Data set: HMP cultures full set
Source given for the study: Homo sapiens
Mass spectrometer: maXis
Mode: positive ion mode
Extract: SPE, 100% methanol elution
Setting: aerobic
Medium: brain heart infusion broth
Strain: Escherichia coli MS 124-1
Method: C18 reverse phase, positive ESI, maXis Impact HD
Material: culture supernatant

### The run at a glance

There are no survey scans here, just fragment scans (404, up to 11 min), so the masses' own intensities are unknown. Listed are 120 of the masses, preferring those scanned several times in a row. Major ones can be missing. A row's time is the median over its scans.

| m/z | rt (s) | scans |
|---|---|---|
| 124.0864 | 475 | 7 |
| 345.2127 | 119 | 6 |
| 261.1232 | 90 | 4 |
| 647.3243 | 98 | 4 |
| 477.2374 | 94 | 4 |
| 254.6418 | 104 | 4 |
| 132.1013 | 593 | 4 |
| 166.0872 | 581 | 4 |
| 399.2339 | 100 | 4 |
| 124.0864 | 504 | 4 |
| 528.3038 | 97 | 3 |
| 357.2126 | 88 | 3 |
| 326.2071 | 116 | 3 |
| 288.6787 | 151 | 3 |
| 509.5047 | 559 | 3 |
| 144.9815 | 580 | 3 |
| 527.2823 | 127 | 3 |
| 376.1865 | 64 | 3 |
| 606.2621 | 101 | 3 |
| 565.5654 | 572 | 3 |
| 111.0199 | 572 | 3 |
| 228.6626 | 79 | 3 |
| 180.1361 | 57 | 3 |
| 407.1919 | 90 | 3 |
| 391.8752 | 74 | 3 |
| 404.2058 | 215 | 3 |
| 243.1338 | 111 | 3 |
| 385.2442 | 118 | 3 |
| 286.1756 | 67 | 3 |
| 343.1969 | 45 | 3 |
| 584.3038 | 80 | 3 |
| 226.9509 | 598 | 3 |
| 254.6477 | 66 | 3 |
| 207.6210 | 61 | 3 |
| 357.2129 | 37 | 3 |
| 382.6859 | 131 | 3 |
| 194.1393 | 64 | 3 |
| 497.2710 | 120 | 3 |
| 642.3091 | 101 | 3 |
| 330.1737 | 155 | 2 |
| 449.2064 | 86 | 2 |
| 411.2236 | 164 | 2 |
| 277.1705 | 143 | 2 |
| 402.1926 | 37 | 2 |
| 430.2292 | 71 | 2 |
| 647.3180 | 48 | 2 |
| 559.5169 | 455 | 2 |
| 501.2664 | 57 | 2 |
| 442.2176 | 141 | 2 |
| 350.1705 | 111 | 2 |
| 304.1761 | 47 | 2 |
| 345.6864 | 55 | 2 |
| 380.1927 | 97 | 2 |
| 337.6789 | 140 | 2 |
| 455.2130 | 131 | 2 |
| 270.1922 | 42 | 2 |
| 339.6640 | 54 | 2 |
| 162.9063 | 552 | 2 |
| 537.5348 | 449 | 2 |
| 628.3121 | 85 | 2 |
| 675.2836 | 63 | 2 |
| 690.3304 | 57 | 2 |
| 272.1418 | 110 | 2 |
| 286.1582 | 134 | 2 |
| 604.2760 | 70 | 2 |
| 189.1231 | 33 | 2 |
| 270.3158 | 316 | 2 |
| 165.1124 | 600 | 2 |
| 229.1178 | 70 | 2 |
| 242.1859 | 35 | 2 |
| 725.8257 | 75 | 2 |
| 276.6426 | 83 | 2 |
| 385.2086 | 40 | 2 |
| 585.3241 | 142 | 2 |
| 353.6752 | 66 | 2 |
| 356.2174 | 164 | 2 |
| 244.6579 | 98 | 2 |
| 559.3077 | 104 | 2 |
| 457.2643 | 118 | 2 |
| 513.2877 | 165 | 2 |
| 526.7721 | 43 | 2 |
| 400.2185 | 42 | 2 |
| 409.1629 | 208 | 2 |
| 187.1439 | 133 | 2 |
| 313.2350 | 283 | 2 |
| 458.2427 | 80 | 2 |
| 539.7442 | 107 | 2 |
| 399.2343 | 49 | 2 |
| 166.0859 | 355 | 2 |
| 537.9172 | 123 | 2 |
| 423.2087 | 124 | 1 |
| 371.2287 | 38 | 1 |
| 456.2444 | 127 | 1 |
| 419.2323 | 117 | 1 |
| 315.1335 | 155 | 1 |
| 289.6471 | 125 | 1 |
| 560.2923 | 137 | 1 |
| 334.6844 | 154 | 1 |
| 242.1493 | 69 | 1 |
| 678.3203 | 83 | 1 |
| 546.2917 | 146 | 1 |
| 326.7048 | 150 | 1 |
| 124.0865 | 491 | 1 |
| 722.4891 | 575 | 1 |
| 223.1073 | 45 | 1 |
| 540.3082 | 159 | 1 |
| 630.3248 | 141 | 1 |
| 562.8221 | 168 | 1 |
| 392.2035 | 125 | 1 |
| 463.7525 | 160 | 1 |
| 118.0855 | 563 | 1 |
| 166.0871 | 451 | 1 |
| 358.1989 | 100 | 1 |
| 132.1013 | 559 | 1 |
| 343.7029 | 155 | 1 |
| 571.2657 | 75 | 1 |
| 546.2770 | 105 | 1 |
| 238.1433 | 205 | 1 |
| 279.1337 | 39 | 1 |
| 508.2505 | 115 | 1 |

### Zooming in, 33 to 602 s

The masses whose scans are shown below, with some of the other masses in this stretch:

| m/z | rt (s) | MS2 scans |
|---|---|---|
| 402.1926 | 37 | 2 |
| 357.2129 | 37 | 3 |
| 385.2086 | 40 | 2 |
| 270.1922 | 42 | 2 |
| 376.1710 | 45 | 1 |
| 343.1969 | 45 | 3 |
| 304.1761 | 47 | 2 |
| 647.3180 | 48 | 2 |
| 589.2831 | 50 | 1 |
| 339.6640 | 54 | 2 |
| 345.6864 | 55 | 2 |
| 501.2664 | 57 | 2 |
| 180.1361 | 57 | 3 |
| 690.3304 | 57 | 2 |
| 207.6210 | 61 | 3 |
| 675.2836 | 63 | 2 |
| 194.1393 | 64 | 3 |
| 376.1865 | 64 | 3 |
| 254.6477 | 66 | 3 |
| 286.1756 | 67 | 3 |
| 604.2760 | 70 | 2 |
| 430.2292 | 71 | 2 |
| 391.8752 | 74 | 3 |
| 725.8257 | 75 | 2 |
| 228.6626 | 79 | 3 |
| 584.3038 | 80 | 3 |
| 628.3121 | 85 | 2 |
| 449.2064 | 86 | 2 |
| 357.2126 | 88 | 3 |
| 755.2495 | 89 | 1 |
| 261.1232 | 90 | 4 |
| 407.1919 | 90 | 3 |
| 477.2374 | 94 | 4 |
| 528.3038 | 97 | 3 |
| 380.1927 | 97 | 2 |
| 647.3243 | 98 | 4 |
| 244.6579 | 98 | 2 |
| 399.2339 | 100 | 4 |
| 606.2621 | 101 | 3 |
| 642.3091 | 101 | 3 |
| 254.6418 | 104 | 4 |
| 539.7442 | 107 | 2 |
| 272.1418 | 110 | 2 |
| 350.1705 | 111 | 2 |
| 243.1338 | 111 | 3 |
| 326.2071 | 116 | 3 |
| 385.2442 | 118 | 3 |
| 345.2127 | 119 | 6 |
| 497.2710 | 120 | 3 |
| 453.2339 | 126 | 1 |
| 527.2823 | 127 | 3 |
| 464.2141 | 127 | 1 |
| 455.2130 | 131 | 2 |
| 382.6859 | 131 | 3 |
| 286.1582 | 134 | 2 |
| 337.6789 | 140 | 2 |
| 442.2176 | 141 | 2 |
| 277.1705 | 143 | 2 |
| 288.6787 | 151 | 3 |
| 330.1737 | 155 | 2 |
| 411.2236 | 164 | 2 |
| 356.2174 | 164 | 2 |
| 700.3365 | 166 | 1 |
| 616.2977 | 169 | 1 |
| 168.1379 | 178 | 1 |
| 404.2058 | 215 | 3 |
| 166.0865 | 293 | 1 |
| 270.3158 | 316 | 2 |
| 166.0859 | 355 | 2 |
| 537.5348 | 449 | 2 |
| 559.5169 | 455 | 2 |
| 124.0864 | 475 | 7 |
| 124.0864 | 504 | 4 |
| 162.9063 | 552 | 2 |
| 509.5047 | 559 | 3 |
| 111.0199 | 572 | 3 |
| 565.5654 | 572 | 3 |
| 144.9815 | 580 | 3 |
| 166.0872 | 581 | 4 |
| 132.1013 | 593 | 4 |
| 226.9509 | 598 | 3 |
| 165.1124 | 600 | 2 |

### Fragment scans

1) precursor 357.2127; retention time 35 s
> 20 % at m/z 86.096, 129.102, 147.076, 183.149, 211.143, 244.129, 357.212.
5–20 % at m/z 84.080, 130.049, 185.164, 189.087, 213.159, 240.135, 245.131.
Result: C16H29N4O5+; most likely C16H28N4O5 as [M+H]+. No structure assigned.
Peak formulas, by exact mass: 357.212 C16H29N4O5+ precursor; 244.129 C10H18N3O4+; 240.135 C11H18N3O3+; 213.159 C11H21N2O2+; 211.143 C11H19N2O2+; 189.087 C7H13N2O4+; 185.164 C10H21N2O+; 183.149 C10H19N2O+; 147.076 C5H11N2O3+; 130.049 C5H8NO3+; 86.096 C5H12N+; 84.080 C5H10N+
Possible structures for C16H28N4O5 [M+H]+ (probability): Leu-Pro-Gln, CC(C)CC(N)C(=O)N1CCCC1C(=O)NC(CCC(N)=O)C(=O)O (0.19); Ile-Pro-Gln, CCC(C)C(N)C(=O)N1CCCC1C(=O)NC(CCC(N)=O)C(=O)O (0.15); something else (0.66)

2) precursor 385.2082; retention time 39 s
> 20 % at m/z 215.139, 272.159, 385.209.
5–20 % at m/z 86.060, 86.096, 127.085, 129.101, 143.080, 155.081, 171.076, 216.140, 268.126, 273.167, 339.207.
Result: C17H29N4O6+; most likely C17H28N4O6 as [M+H]+. No structure assigned.
Peak formulas, by exact mass: 385.209 C17H29N4O6+ precursor; 272.159 C12H22N3O4+; 268.126 C12H18N3O4+; 215.139 C10H19N2O3+; 171.076 C7H11N2O3+; 155.081 C7H11N2O2+; 143.080 C6H11N2O2+; 127.085 C6H11N2O+; 86.096 C5H12N+; 86.060 C4H8NO+
Possible structures for C17H28N4O6 [M+H]+ (probability): CC(C)C(NC(=O)C1CCCN1C(=O)CNC(=O)C1CC(O)CN1)C(=O)O (in silico) (0.21); something else (0.79)

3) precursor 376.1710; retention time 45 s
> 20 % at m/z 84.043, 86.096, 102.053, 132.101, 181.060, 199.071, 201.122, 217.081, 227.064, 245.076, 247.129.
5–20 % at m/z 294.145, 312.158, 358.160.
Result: Tentatively Glu-Asp-Ile, CCC(C)C(NC(=O)C(CC(=O)O)NC(=O)C(N)CCC(=O)O)C(=O)O or a related isomer (C15H25N3O8, [M+H]+). Likely class: Polypeptides.
Peak formulas, by exact mass: 358.160 C15H24N3O7+; 294.145 C14H20N3O4+; 247.129 C10H19N2O5+; 245.076 C9H13N2O6+; 227.064 C9H11N2O5+; 217.081 C8H13N2O5+; 201.122 C9H17N2O3+; 199.071 C8H11N2O4+; 181.060 C8H9N2O3+; 132.101 C6H14NO2+; 86.096 C5H12N+; 84.043 C4H6NO+
Possible structures for C15H25N3O8 [M+H]+ (probability): Glu-Asp-Ile, CCC(C)C(NC(=O)C(CC(=O)O)NC(=O)C(N)CCC(=O)O)C(=O)O (0.28); Glu-Asp-Leu, CC(C)CC(NC(=O)C(CC(=O)O)NC(=O)C(N)CCC(=O)O)C(=O)O (0.05); something else (0.67)

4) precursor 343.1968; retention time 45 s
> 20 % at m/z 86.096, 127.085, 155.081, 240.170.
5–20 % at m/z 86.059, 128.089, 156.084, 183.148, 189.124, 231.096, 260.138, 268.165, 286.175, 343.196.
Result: C15H27N4O5+; most likely C15H26N4O5 as [M+H]+. No structure assigned. Likely class: Polypeptides.
Peak formulas, by exact mass: 343.196 C15H27N4O5+ precursor; 286.175 C13H24N3O4+; 268.165 C13H22N3O3+; 260.138 C14H18N3O2+; 240.170 C12H22N3O2+; 231.096 C9H15N2O5+; 189.124 C8H17N2O3+; 183.148 C10H19N2O+; 155.081 C7H11N2O2+; 127.085 C6H11N2O+; 86.096 C5H12N+; 86.059 C4H8NO+
Possible structures for C15H26N4O5 [M+H]+ (probability): CC(C)CC(NC(=O)C1CCCN1C(=O)CN)C(=O)NCC(=O)O (in silico) (0.11); something else (0.89)

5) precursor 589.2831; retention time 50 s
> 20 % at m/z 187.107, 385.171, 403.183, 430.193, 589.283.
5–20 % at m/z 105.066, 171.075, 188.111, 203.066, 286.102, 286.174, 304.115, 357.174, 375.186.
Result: C24H41N6O11+; most likely C24H40N6O11 as [M+H]+. No structure assigned.
Peak formulas, by exact mass: 589.283 C24H41N6O11+ precursor; 286.174 C13H24N3O4+; 286.102 C11H16N3O6+; 187.107 C8H15N2O3+; 171.075 C7H11N2O3+; 105.066 C3H9N2O2+

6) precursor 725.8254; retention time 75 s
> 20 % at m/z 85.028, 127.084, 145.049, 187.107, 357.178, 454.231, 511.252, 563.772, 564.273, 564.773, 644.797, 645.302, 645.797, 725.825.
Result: Mass differences fit C6H10O5 to 563.772. Small ions: 85.028 C4H5O2+. No formula scored well. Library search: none.

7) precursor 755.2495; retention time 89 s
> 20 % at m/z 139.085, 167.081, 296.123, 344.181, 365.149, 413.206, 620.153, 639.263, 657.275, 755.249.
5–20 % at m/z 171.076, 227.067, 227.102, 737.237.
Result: Mass differences fit H2O to 737.237, H3PO4 to 657.275. No formula scored well. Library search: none.

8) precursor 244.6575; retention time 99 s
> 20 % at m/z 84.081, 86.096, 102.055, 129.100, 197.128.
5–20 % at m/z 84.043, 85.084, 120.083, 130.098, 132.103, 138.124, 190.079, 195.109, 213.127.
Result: No formula scored well. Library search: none.

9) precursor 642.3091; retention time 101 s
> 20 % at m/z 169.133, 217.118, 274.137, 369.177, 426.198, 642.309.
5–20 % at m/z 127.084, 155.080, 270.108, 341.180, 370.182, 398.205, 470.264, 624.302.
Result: C27H44N7O11+; most likely C27H43N7O11 as [M+H]+. No structure assigned.
Peak formulas, by exact mass: 642.309 C27H44N7O11+ precursor; 624.302 C27H42N7O10+; 169.133 C9H17N2O+

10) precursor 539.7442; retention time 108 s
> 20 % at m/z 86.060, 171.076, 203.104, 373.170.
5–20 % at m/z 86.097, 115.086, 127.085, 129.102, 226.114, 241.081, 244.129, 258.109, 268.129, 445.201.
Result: Small ions: 115.086 C5H11N2O+, 86.097 C5H12N+, 86.060 C4H8NO+. Often a marker: 86.097 (leucine or isoleucine immonium); isomers are possible. No formula scored well. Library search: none.

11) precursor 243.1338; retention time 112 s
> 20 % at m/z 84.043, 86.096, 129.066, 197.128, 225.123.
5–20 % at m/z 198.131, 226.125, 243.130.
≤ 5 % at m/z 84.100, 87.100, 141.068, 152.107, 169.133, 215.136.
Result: C11H19N2O4+; most likely C11H18N2O4 as [M+H]+. No structure assigned. Likely class: Carboxylic acids and derivatives.
Peak formulas, by exact mass: 243.130 C11H19N2O4+ precursor; 225.123 C11H17N2O3+; 197.128 C10H17N2O2+; 169.133 C9H17N2O+; 129.066 C5H9N2O2+; 86.096 C5H12N+; 84.043 C4H6NO+
Possible structures for C11H18N2O4 [M+H]+ (probability): 3-(5-butan-2-yl-3,6-dioxopiperazin-2-yl)propanoic acid, CCC(C)C1NC(=O)C(CCC(=O)O)NC1=O (0.07); PyroglutamylIsoleucine, CCC(C)C(NC(=O)C1CCC(=O)N1)C(=O)O (0.06); Pyroglutamylleucine, CC(C)CC(NC(=O)C1CCC(=O)N1)C(=O)O (0.05); something else (0.82)

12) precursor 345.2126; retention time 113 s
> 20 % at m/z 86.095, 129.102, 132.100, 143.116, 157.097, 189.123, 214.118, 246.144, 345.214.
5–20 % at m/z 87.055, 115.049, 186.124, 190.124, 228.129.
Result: C15H29N4O5+; most likely C15H28N4O5 as [M+H]+. No structure assigned. Likely class: Polypeptides.
Peak formulas, by exact mass: 345.214 C15H29N4O5+ precursor; 246.144 C10H20N3O4+; 214.118 C9H16N3O3+; 189.123 C8H17N2O3+; 186.124 C8H16N3O2+; 157.097 C7H13N2O2+; 115.049 C4H7N2O2+; 87.055 C3H7N2O+; 86.095 C5H12N+

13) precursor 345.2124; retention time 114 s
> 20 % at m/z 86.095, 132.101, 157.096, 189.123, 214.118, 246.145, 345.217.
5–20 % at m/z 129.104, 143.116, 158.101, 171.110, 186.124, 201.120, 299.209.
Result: C15H29N4O5+; most likely C15H28N4O5 as [M+H]+. No structure assigned. Likely class: Polypeptides.
Peak formulas, by exact mass: 299.209 C14H27N4O3+; 246.145 C10H20N3O4+; 214.118 C9H16N3O3+; 189.123 C8H17N2O3+; 157.096 C7H13N2O2+; 132.101 C6H14NO2+; 86.095 C5H12N+

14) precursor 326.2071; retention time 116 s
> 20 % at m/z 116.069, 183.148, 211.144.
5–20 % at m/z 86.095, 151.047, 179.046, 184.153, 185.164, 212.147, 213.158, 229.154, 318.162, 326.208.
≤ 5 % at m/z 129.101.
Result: C16H28N3O4+; most likely C16H27N3O4 as [M+H]+. No structure assigned.
Peak formulas, by exact mass: 326.208 C16H28N3O4+ precursor; 229.154 C11H21N2O3+; 213.158 C11H21N2O2+; 211.144 C11H19N2O2+; 185.164 C10H21N2O+; 183.148 C10H19N2O+; 116.069 C5H10NO2+
Possible structures for C16H27N3O4 [M+H]+ (probability): Pro-Ile-Pro, CCC(C)C(NC(=O)C1CCCN1)C(=O)N1CCCC1C(=O)O (0.22); Pro-Leu-Pro, CC(C)CC(NC(=O)C1CCCN1)C(=O)N1CCCC1C(=O)O (0.11); Ile-Pro-Pro, CCC(C)C(N)C(=O)N1CCCC1C(=O)N1CCCC1C(=O)O (0.07); something else (0.60)

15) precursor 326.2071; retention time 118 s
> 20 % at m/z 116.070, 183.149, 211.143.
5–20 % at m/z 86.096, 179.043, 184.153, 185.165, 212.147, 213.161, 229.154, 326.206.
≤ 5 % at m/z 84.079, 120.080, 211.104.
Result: C16H28N3O4+; most likely C16H27N3O4 as [M+H]+. No structure assigned.
Peak formulas, by exact mass: 326.206 C16H28N3O4+ precursor; 229.154 C11H21N2O3+; 211.143 C11H19N2O2+; 185.165 C10H21N2O+; 183.149 C10H19N2O+; 120.080 C8H10N+; 116.070 C5H10NO2+; 86.096 C5H12N+
Possible structures for C16H27N3O4 [M+H]+ (probability): Pro-Ile-Pro, CCC(C)C(NC(=O)C1CCCN1)C(=O)N1CCCC1C(=O)O (0.47); Pro-Leu-Pro, CC(C)CC(NC(=O)C1CCCN1)C(=O)N1CCCC1C(=O)O (0.14); something else (0.39)

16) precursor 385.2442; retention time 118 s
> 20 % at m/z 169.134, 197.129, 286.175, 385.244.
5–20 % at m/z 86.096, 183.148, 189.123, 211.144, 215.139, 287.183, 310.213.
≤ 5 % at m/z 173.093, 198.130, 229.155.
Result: C18H33N4O5+; most likely C18H32N4O5 as [M+H]+. No structure assigned. Likely class: Polypeptides.
Peak formulas, by exact mass: 385.244 C18H33N4O5+ precursor; 287.183 C15H27O5+; 286.175 C13H24N3O4+; 215.139 C10H19N2O3+; 211.144 C11H19N2O2+; 197.129 C10H17N2O2+; 189.123 C8H17N2O3+; 183.148 C10H19N2O+; 169.134 C9H17N2O+; 86.096 C5H12N+
Possible structures for C18H32N4O5 [M+H]+ (probability): CC(C)CC(NC(=O)C1CCCN1C(=O)C(N)C(C)C)C(=O)NCC(=O)O (in silico) (0.15); CCC(C)C(NC(=O)C1CCCN1C(=O)C(N)C(C)C)C(=O)NCC(=O)O (in silico) (0.04); something else (0.81)

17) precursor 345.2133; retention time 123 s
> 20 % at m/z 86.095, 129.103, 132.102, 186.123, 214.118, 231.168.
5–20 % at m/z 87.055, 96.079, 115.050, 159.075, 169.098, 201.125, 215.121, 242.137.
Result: C15H29N4O5+; most likely C15H28N4O5 as [M+H]+. No structure assigned.
Peak formulas, by exact mass: 242.137 C12H20NO4+; 231.168 C11H23N2O3+; 214.118 C9H16N3O3+; 186.123 C8H16N3O2+; 169.098 C8H13N2O2+; 159.075 C6H11N2O3+; 132.102 C6H14NO2+; 115.050 C4H7N2O2+; 96.079 C6H10N+; 87.055 C3H7N2O+; 86.095 C5H12N+
Possible structures for C15H28N4O5 [M+H]+ (probability): Asn-Val-Leu, CC(C)CC(NC(=O)C(NC(=O)C(N)CC(N)=O)C(C)C)C(=O)O (0.06); Asn-Val-Ile, CCC(C)C(NC(=O)C(NC(=O)C(N)CC(N)=O)C(C)C)C(=O)O (0.04); something else (0.90)

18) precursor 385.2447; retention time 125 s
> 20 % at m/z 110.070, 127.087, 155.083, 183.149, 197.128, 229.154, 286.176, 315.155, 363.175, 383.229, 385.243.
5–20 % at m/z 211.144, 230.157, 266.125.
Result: C18H33N4O5+; most likely C18H32N4O5 as [M+H]+. No structure assigned. Likely class: Polypeptides.
Peak formulas, by exact mass: 385.243 C18H33N4O5+ precursor; 286.176 C13H24N3O4+; 266.125 C13H18N2O4+•; 229.154 C11H21N2O3+; 211.144 C11H19N2O2+; 197.128 C10H17N2O2+; 183.149 C10H19N2O+; 127.087 C6H11N2O+; 110.070 C5H8N3+

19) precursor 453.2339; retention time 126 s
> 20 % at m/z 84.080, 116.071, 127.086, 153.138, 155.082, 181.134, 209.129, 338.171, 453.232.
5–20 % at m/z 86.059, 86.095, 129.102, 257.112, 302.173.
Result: Small ions: 153.138 C9H17N2+, 116.071 C5H10NO2+, 86.095 C5H12N+, 86.059 C4H8NO+, 84.080 C5H10N+. Often a marker: 84.080 (lysine or pipecolate immonium); isomers are possible. No formula scored well. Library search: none.

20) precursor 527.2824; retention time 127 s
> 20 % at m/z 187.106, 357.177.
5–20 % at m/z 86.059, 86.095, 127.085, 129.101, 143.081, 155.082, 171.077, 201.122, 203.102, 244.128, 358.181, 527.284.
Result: C23H39N6O8+; most likely C23H38N6O8 as [M+H]+. No structure assigned.
Peak formulas, by exact mass: 527.284 C23H39N6O8+ precursor; 357.177 C15H25N4O6+; 244.128 C10H18N3O4+; 203.102 C8H15N2O4+; 201.122 C9H17N2O3+; 171.077 C7H11N2O3+; 155.082 C7H11N2O2+; 143.081 C6H11N2O2+; 86.059 C4H8NO+
Possible structures for C23H38N6O8 [M+H]+ (probability): CC(C)CC(NC(=O)CN)C(=O)N1CC(O)CC1C(=O)NCC(=O)N1CCCC1C(=O)NC(C)C(=O)O (in silico) (0.08); CCC(C)C(NC(=O)CN)C(=O)N1CC(O)CC1C(=O)NCC(=O)N1CCCC1C(=O)NC(C)C(=O)O (in silico) (0.04); something else (0.88)

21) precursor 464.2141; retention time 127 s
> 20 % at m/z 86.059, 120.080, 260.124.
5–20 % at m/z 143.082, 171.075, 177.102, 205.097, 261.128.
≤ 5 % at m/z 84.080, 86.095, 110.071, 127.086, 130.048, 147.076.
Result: C21H30N5O7+; most likely C21H29N5O7 as [M+H]+. No structure assigned. Likely class: Carboxylic acids and derivatives.
Peak formulas, by exact mass: 260.124 C10H18N3O5+; 205.097 C11H13N2O2+; 177.102 C10H13N2O+; 171.075 C7H11N2O3+; 143.082 C6H11N2O2+; 120.080 C8H10N+; 86.095 C5H12N+; 86.059 C4H8NO+
Possible structures for C21H29N5O7 [M+H]+ (probability): CC(NC(=O)CNC(=O)C1CC(O)CN1C(=O)C(Cc1ccccc1)NC(=O)CN)C(=O)O (in silico) (0.22); something else (0.78)

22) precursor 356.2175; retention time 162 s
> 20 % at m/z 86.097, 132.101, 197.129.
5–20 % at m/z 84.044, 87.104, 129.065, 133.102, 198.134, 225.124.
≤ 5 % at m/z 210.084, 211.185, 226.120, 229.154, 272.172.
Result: Composition C17H30N3O5+; not identified further.
Peak formulas, by exact mass: 225.124 C11H17N2O3+; 197.129 C10H17N2O2+; 133.102 C10H13+; 132.101 C6H14NO2+; 129.065 C5H9N2O2+; 86.097 C5H12N+; 84.044 C4H6NO+

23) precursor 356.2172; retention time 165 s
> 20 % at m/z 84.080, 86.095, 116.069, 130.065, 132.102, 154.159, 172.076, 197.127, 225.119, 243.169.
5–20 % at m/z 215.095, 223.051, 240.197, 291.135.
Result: Best ion formula, uncertain: C17H30N3O5+. A better scan would help confirm this.
Peak formulas, by exact mass: 243.169 C12H23N2O3+; 240.197 C14H26NO2+; 197.127 C10H17N2O2+; 172.076 C11H10NO+; 154.159 C10H20N+; 132.102 C6H14NO2+; 130.065 C9H8N+; 86.095 C5H12N+; 84.080 C5H10N+

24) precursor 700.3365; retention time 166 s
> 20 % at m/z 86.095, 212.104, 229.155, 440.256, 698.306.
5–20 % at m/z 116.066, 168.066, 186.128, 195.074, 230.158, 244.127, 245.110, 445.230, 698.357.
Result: No formula scored well. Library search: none.

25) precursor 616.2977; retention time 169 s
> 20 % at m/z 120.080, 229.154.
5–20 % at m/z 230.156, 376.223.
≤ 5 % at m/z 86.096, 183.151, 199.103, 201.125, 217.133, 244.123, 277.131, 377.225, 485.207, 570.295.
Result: C30H42N5O9+; most likely C30H41N5O9 as [M+H]+. No structure assigned.
Peak formulas, by exact mass: 376.223 C20H30N3O4+; 229.154 C11H21N2O3+; 120.080 C8H10N+; 86.096 C5H12N+
Possible structures for C30H41N5O9 [M+H]+ (probability): CCC(C)C(NC(=O)C1CCCN1C(=O)C(Cc1ccccc1)NC(=O)C(CCC(=O)O)NC(=O)C1CCC(=O)N1)C(=O)O (in silico) (0.07); CC(C)CC(NC(=O)C1CCCN1C(=O)C(Cc1ccccc1)NC(=O)C(CCC(=O)O)NC(=O)C1CCC(=O)N1)C(=O)O (in silico) (0.04); something else (0.89)

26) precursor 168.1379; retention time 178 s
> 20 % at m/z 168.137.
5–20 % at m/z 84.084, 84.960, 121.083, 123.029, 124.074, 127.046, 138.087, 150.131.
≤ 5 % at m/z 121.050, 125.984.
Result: Best ion formula, uncertain: C10H18NO+.

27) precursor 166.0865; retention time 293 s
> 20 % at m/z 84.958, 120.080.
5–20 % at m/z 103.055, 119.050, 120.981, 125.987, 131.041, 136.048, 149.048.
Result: Mass differences fit CH2O2 to 120.080. Small ions: 120.080 C8H10N+. Often a marker: 120.080 (phenylalanine immonium); isomers are possible. No formula scored well. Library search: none.

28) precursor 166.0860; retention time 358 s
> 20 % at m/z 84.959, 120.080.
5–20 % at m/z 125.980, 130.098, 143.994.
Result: C9H12NO2+; most likely C9H11NO2 as [M+H]+. No structure assigned.
Peak formulas, by exact mass: 120.080 C8H10N+
Possible structures for C9H11NO2 [M+H]+ (probability): Phenylalanine, NC(Cc1ccccc1)C(=O)O (0.26); something else (0.74)

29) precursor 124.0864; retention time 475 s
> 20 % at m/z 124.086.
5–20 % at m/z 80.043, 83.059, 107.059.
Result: Composition C6H10N3+; not identified further.
Peak formulas, by exact mass: 124.086 C6H10N3+ precursor; 107.059 C6H7N2+; 83.059 C4H7N2+

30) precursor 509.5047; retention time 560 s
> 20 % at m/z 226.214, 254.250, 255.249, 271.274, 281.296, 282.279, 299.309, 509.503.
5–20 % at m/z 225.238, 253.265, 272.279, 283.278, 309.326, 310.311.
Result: C32H65N2O2+; most likely C32H64N2O2 as [M+H]+. No structure assigned. Likely class: Fatty Acyls.
Peak formulas, by exact mass: 509.503 C32H65N2O2+ precursor; 310.311 C20H40NO+; 309.326 C20H41N2+; 282.279 C18H36NO+; 281.296 C18H37N2+; 271.274 C16H35N2O+; 253.265 C16H33N2+; 226.214 C14H28NO+
Possible structures for C32H64N2O2 [M+H]+ (probability): N-[2-(tetradecanoylamino)ethyl]hexadecanamide, CCCCCCCCCCCCCCCC(=O)NCCNC(=O)CCCCCCCCCCCCC (0.50); something else (0.50)

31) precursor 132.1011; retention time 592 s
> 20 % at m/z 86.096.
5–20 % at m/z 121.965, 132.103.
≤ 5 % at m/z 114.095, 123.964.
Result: C6H14NO2+; most likely C6H13NO2 as [M+H]+. No structure assigned. Likely class: Carboxylic acids and derivatives.
Peak formulas, by exact mass: 132.103 C6H14NO2+ precursor; 86.096 C5H12N+
Possible structures for C6H13NO2 [M+H]+ (probability): Leucine, CC(C)CC(N)C(=O)O (0.16); Isoleucine, CCC(C)C(N)C(=O)O (0.05); something else (0.79)

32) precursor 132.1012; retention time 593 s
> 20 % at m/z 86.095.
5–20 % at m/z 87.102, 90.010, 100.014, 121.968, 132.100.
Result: C6H14NO2+; most likely C6H13NO2 as [M+H]+. No structure assigned. Likely class: Carboxylic acids and derivatives.
Peak formulas, by exact mass: 132.100 C6H14NO2+ precursor; 86.095 C5H12N+
Possible structures for C6H13NO2 [M+H]+ (probability): Leucine, CC(C)CC(N)C(=O)O (0.30); something else (0.70)

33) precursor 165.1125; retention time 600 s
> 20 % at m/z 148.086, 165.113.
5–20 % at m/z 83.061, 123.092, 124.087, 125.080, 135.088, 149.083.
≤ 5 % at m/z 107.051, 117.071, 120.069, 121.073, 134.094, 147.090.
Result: Composition C8H13N4+; not identified further.
Peak formulas, by exact mass: 165.113 C8H13N4+ precursor; 149.083 C7H9N4+; 148.086 C8H10N3+; 124.087 C6H10N3+; 123.092 C7H11N2+; 83.061 C4H7N2+

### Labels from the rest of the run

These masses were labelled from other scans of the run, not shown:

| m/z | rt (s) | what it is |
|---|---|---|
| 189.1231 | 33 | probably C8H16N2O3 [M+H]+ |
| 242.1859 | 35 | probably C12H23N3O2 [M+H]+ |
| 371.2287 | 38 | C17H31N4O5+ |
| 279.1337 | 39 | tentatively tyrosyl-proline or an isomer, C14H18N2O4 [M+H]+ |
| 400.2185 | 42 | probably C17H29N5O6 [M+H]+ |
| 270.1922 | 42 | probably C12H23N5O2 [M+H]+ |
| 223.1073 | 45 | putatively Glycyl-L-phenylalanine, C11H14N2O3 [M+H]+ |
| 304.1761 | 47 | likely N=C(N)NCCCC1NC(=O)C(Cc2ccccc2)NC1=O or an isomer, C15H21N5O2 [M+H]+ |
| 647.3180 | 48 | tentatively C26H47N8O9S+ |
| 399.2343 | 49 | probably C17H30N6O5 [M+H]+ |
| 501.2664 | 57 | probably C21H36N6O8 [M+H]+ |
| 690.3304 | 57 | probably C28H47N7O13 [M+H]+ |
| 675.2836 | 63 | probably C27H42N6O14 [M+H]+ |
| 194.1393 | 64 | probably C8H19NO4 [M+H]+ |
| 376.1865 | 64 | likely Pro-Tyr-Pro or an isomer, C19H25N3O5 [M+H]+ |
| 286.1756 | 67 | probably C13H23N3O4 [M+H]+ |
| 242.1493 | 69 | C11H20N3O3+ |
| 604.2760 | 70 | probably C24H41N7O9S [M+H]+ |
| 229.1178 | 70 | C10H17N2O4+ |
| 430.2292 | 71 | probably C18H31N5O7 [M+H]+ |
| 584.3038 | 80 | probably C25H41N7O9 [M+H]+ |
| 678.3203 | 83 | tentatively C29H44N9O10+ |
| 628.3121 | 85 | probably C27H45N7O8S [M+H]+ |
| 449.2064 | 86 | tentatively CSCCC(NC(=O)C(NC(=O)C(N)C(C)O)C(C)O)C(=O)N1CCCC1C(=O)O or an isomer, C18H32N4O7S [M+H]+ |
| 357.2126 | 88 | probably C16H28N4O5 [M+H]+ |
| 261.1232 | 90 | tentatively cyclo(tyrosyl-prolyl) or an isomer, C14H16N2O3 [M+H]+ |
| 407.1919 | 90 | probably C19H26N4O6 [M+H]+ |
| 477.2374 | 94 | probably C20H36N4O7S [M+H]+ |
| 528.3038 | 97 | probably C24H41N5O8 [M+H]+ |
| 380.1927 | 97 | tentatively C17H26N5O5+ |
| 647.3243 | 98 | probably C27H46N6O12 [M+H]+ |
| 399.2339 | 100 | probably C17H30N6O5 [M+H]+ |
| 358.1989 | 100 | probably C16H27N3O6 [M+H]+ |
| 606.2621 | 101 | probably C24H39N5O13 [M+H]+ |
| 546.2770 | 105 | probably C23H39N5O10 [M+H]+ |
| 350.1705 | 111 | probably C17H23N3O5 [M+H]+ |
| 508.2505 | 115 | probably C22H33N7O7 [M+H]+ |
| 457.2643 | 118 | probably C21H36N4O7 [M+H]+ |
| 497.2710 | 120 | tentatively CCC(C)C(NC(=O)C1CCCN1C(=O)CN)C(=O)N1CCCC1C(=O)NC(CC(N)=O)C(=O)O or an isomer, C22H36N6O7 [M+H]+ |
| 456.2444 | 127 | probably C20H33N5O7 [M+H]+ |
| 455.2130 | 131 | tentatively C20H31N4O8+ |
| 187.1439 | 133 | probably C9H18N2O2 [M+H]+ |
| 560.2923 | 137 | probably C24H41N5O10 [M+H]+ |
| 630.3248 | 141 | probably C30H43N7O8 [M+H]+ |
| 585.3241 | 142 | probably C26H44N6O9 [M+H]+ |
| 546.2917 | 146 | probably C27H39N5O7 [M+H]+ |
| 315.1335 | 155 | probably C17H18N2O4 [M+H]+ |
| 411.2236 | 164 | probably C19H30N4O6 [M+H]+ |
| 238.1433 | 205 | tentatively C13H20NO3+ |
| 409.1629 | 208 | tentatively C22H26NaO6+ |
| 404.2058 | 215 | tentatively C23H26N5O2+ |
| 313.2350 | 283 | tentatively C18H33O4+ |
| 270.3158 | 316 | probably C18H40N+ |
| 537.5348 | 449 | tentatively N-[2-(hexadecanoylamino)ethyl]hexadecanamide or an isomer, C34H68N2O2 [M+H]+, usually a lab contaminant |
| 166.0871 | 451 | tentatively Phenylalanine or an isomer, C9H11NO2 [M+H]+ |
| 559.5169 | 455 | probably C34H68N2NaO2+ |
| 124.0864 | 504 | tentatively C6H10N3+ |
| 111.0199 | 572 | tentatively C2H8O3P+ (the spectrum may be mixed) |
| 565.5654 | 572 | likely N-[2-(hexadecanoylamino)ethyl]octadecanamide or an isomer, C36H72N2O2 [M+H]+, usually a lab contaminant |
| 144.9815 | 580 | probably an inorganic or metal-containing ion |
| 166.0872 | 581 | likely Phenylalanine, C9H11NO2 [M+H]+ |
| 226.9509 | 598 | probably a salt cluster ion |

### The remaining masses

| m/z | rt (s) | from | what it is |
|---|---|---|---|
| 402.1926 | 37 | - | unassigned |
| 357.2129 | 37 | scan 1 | probably C16H28N4O5 [M+H]+ |
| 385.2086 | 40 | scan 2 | probably C17H28N4O6 [M+H]+ |
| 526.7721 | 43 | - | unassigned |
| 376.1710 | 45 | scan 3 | tentatively Glu-Asp-Ile or an isomer, C15H25N3O8 [M+H]+ |
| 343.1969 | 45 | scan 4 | probably C15H26N4O5 [M+H]+ |
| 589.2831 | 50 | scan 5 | probably C24H40N6O11 [M+H]+ |
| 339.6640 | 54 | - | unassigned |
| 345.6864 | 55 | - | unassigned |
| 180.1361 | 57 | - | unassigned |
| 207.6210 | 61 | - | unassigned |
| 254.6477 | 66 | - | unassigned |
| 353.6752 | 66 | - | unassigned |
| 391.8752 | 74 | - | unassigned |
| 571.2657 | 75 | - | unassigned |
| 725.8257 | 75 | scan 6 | unassigned |
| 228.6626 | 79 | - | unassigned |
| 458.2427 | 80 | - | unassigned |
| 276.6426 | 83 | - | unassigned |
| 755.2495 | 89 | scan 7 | unassigned |
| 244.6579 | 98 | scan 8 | unassigned |
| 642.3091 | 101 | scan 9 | probably C27H43N7O11 [M+H]+ |
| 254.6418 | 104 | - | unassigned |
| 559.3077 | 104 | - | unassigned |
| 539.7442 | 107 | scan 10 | unassigned |
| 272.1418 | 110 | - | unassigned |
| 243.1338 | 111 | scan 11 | probably C11H18N2O4 [M+H]+ |
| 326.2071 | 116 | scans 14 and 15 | probably C16H27N3O4 [M+H]+ |
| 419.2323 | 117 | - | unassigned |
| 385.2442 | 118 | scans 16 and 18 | probably C18H32N4O5 [M+H]+ |
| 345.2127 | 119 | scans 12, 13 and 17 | probably C15H28N4O5 [M+H]+ |
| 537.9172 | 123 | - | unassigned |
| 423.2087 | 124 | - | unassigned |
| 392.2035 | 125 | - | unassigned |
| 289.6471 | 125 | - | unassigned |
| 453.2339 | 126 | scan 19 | unassigned |
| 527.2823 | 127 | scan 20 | probably C23H38N6O8 [M+H]+ |
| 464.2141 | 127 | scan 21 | probably C21H29N5O7 [M+H]+ |
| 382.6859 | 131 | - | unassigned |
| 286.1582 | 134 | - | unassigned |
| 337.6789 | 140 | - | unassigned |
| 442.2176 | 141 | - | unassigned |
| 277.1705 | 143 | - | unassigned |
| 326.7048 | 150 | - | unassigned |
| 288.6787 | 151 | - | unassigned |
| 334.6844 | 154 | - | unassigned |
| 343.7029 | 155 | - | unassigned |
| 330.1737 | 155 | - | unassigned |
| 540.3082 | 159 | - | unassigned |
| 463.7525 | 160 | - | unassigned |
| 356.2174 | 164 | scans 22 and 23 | C17H30N3O5+ |
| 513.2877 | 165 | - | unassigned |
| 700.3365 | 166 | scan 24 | unassigned |
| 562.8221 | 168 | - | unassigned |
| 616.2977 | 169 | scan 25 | probably C30H41N5O9 [M+H]+ |
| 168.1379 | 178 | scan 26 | tentatively C10H18NO+ |
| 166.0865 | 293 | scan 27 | unassigned |
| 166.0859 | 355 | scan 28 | probably C9H11NO2 [M+H]+ |
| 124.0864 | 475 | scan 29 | C6H10N3+ |
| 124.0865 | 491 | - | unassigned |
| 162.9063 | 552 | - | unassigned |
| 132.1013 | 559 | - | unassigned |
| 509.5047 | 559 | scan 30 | probably C32H64N2O2 [M+H]+ |
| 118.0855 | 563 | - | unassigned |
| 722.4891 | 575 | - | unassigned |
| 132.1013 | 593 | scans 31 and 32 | probably C6H13NO2 [M+H]+ |
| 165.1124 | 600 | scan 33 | C8H13N4+ |